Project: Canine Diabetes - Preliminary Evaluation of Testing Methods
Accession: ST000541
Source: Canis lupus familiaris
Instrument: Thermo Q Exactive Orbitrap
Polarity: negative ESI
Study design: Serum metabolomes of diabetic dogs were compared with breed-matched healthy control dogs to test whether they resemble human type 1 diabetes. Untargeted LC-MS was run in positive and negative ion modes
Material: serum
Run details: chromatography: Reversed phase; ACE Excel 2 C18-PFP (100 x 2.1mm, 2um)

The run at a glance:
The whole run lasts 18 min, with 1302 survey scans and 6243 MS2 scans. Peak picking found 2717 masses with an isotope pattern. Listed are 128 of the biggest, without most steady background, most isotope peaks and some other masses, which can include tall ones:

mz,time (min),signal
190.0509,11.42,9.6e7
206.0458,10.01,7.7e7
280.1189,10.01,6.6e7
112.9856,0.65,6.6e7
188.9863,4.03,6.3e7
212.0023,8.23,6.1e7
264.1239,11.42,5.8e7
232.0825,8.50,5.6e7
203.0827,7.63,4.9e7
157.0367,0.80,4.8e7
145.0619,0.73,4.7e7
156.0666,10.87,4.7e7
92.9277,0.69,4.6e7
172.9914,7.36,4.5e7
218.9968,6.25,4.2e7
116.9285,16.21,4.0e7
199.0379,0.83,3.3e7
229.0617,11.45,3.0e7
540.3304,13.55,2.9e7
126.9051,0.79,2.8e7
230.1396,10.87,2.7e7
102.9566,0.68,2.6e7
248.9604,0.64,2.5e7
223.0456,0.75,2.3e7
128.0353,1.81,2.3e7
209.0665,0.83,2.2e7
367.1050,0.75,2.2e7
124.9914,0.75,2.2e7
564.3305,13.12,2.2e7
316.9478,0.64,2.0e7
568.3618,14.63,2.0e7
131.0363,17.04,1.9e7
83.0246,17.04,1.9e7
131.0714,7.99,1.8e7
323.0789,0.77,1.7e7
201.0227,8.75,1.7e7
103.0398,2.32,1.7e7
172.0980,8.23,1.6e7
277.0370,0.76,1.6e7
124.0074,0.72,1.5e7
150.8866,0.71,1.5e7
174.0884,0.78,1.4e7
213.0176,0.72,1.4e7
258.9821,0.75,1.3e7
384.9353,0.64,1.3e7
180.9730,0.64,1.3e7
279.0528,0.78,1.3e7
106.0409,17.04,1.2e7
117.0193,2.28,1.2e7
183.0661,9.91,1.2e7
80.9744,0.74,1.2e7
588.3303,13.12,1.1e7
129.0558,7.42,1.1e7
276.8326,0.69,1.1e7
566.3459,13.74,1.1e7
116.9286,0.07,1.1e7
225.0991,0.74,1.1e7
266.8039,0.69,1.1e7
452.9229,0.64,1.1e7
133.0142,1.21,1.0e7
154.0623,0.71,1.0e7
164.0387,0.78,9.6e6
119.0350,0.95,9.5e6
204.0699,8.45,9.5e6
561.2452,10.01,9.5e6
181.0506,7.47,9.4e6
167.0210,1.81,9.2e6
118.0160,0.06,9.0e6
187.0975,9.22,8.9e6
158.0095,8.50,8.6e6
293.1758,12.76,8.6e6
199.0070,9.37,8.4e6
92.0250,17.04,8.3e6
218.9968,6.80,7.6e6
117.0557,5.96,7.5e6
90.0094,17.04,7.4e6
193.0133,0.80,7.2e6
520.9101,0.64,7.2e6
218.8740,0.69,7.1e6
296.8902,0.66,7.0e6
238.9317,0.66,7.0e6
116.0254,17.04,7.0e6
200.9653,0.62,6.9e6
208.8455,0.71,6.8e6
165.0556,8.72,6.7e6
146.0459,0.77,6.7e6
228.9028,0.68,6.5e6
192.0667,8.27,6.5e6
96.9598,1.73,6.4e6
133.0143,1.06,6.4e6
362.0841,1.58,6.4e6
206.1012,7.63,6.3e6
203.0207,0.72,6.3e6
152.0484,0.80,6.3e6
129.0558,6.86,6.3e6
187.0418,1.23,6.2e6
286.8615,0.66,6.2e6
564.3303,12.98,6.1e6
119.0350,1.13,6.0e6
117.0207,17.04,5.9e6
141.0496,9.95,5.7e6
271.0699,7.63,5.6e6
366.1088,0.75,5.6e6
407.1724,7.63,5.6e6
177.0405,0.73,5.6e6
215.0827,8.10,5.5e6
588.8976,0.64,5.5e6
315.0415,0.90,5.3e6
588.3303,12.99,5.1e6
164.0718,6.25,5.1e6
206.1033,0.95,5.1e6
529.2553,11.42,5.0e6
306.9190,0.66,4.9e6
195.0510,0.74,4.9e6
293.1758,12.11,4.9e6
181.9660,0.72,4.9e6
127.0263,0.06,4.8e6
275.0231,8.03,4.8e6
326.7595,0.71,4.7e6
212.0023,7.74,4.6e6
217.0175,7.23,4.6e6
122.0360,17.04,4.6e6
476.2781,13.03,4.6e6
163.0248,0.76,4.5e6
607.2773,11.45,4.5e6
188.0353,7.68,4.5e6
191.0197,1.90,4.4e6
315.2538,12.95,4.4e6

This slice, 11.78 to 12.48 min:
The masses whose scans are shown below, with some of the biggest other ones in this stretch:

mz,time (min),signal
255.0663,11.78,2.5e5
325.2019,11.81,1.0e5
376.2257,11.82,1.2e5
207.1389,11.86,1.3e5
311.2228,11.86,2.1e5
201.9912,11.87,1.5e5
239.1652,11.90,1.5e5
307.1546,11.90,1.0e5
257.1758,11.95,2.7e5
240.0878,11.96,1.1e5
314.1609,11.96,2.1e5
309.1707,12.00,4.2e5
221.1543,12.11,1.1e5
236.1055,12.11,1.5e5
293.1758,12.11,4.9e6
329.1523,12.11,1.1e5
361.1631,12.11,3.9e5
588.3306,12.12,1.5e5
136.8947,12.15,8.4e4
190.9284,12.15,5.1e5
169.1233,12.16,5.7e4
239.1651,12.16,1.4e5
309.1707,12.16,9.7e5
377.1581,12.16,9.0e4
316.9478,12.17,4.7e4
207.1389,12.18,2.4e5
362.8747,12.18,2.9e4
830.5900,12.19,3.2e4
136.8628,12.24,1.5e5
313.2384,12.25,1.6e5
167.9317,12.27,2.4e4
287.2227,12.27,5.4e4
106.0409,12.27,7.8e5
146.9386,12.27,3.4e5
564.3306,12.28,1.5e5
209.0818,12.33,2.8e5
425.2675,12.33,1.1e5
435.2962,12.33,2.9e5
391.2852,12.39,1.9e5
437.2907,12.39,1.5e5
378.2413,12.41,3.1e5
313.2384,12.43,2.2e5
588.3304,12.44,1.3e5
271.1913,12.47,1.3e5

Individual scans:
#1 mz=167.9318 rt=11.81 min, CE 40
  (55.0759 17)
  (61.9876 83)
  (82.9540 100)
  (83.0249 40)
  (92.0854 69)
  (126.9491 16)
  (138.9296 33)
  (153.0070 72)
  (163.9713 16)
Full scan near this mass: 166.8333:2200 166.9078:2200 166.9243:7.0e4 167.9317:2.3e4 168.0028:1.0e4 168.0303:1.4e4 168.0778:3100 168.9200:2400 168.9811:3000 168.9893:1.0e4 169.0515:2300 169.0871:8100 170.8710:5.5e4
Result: Likely inorganic or metal-containing ion. The spectrum may be mixed.

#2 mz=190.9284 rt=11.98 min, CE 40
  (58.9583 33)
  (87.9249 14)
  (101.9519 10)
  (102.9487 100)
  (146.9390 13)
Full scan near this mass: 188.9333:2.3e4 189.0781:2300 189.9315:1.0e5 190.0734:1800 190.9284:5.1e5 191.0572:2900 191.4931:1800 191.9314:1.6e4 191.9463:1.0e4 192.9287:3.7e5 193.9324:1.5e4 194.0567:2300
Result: Likely inorganic or metal-containing ion.

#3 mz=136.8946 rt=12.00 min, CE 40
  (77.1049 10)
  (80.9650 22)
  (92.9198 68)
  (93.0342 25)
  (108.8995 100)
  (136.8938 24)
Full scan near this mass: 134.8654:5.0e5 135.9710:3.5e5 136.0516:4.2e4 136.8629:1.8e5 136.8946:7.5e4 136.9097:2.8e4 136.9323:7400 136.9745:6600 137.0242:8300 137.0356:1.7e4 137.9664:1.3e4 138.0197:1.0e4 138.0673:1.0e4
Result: Likely inorganic or metal-containing ion. The spectrum may be mixed.

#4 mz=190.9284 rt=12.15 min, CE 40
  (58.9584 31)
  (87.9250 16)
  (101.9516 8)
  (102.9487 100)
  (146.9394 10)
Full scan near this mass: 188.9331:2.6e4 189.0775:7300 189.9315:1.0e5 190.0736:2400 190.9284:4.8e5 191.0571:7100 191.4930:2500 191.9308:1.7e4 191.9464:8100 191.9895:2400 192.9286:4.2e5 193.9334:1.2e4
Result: Likely inorganic or metal-containing ion.

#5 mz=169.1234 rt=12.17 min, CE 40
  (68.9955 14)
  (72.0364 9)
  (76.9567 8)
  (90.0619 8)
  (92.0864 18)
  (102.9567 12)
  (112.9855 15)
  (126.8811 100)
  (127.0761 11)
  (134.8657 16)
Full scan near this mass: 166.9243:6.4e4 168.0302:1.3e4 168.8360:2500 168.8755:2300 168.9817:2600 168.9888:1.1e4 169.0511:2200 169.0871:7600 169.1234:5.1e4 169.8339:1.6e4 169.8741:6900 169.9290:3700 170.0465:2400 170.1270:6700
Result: Precursor loses C3H6 to 127.0761.

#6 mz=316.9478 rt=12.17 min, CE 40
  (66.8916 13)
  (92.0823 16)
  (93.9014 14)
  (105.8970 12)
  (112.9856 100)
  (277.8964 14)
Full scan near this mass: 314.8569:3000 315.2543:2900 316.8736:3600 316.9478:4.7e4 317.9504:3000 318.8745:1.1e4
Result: Likely inorganic or metal-containing ion.

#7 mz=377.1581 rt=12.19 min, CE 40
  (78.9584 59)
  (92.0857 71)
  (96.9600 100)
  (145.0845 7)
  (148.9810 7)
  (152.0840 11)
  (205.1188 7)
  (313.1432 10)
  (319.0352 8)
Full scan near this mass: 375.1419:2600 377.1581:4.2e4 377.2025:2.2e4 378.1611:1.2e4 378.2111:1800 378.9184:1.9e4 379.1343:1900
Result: Composition C18H26NaO7-; not identified further. Another ion of the same compound would help confirm this. Much of the strong signal is not assigned to this ion.

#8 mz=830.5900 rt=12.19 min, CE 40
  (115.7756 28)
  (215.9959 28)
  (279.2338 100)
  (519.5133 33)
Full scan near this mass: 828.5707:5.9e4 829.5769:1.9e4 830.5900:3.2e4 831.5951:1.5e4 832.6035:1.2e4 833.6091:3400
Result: C45H85NO10P-; most likely C44H84NO8P as [M+HCOO]-. No structure assigned. Class: Glycerophospholipids. A better scan would help confirm this.
Fragment ions: 279.2338: C18H31O2-

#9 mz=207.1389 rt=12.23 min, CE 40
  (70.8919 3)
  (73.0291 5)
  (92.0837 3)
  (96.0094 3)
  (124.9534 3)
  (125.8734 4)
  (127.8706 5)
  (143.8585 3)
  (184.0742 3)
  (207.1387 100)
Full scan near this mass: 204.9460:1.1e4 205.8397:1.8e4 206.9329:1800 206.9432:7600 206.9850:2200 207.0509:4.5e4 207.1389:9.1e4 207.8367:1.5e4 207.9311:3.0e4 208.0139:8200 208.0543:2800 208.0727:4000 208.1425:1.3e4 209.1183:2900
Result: Best ion formula, uncertain: C13H19O2-. The spectrum may be mixed.

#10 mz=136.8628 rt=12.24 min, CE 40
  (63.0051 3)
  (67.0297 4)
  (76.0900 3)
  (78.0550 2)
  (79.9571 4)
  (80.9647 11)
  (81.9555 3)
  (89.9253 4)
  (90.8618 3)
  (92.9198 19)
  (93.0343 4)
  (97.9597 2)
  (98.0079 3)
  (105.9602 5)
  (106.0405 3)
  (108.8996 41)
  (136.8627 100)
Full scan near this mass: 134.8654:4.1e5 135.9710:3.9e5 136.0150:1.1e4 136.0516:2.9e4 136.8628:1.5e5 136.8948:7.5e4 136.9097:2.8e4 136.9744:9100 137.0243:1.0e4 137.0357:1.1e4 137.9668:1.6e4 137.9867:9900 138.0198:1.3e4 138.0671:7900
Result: Likely inorganic or metal-containing ion.

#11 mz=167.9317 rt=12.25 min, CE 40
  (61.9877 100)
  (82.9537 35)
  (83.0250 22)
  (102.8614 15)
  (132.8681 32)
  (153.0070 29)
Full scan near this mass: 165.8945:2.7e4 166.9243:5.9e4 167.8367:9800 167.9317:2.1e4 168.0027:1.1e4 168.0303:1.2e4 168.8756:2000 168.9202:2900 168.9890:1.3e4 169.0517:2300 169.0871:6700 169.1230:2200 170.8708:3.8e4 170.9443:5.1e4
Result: Likely inorganic or metal-containing ion. The spectrum may be mixed.

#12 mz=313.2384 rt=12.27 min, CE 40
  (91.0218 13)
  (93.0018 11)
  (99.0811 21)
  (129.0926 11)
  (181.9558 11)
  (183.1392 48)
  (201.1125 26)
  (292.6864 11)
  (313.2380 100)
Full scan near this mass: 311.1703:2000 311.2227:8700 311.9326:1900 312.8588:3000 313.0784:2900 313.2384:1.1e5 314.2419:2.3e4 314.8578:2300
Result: Tentatively the lipid FA 18:1;O2 (C18H34O4, [M-H]-).
Fragment ions: 313.2380: precursor | 201.1125: C10H17O4- | 183.1392: C11H19O2- | 129.0926: C7H13O2- | 99.0811: C6H11O-

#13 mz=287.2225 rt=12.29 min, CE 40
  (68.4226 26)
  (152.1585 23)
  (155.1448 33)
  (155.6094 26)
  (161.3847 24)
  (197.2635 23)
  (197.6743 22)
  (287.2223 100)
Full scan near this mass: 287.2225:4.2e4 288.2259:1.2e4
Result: Best ion formula, uncertain: C16H31O4-. A better scan would help confirm this.

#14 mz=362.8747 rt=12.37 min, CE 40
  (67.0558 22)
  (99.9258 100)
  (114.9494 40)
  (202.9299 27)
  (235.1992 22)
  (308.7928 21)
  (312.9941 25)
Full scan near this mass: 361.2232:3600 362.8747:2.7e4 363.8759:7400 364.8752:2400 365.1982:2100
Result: Likely inorganic or metal-containing ion.

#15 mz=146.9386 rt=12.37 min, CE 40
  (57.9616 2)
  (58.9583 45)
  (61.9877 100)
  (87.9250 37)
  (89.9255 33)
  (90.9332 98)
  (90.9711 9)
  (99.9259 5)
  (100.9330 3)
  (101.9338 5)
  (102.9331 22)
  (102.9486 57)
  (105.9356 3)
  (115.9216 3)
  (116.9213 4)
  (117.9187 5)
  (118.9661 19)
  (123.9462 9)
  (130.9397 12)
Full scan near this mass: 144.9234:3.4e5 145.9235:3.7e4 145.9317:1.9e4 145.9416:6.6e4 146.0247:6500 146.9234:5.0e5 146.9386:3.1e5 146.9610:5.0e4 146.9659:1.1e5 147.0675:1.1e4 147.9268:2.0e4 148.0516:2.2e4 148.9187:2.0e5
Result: Likely inorganic or metal-containing ion. The spectrum may be mixed.

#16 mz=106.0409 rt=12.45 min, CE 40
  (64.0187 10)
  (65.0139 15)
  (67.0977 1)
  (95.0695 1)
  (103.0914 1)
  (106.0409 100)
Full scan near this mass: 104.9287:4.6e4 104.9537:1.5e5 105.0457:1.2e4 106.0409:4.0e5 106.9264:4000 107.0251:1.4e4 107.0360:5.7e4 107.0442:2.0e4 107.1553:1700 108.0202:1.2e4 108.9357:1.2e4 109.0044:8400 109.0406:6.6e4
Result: C5H4N3-; most likely C5H5N3 as [M-H]-. No structure assigned.
Fragment ions: 106.0409: precursor | 65.0139: C3HN2- (loss of C2H3N) | 64.0187: C4H2N- (loss of CH2N2)

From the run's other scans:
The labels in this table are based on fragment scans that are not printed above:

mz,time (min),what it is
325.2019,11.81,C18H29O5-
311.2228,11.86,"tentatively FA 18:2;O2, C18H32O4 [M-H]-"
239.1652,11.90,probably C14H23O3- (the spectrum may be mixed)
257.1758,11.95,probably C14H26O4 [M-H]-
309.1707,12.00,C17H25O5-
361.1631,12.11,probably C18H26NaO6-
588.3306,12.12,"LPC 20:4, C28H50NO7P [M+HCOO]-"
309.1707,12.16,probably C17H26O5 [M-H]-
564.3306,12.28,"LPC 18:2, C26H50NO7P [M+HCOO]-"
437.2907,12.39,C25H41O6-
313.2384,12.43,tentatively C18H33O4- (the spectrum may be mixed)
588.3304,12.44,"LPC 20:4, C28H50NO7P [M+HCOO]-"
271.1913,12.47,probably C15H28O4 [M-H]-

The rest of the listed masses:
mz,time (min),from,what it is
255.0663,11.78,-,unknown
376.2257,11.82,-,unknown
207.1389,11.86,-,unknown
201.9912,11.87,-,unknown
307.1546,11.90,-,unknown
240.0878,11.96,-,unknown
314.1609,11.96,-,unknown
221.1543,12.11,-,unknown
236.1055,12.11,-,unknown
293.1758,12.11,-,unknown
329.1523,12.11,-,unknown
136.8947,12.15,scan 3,probably an inorganic or metal-containing ion
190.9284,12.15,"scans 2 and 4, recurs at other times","probably an inorganic or metal-containing ion (perhaps background, or a peak's tail)"
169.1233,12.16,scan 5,unknown
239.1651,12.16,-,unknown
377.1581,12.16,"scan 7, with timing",probably [M-H+HCOONa]- of the molecule that gives 309.1707 (C17H26O5)
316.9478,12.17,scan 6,probably an inorganic or metal-containing ion
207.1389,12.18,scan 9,tentatively C13H19O2- (the spectrum may be mixed)
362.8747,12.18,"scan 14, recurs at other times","probably an inorganic or metal-containing ion (perhaps background, or a peak's tail)"
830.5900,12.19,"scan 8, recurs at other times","probably C44H84NO8P [M+HCOO]- (perhaps background, or a peak's tail)"
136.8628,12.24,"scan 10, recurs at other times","probably an inorganic or metal-containing ion (perhaps background, or a peak's tail)"
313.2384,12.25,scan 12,"tentatively FA 18:1;O2, C18H34O4 [M-H]-"
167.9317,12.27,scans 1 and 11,probably an inorganic or metal-containing ion
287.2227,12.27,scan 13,tentatively C16H31O4-
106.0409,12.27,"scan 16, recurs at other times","probably C5H5N3 [M-H]- (perhaps background, or a peak's tail)"
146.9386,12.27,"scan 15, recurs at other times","probably an inorganic or metal-containing ion (perhaps background, or a peak's tail)"
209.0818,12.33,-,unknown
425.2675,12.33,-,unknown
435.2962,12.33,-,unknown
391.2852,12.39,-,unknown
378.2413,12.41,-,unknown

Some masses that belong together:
- At 12.16 min, 2 masses probably come from one molecule, C17H26O5: 309.1707 [M-H]- and 377.1581 [M-H+HCOONa]-.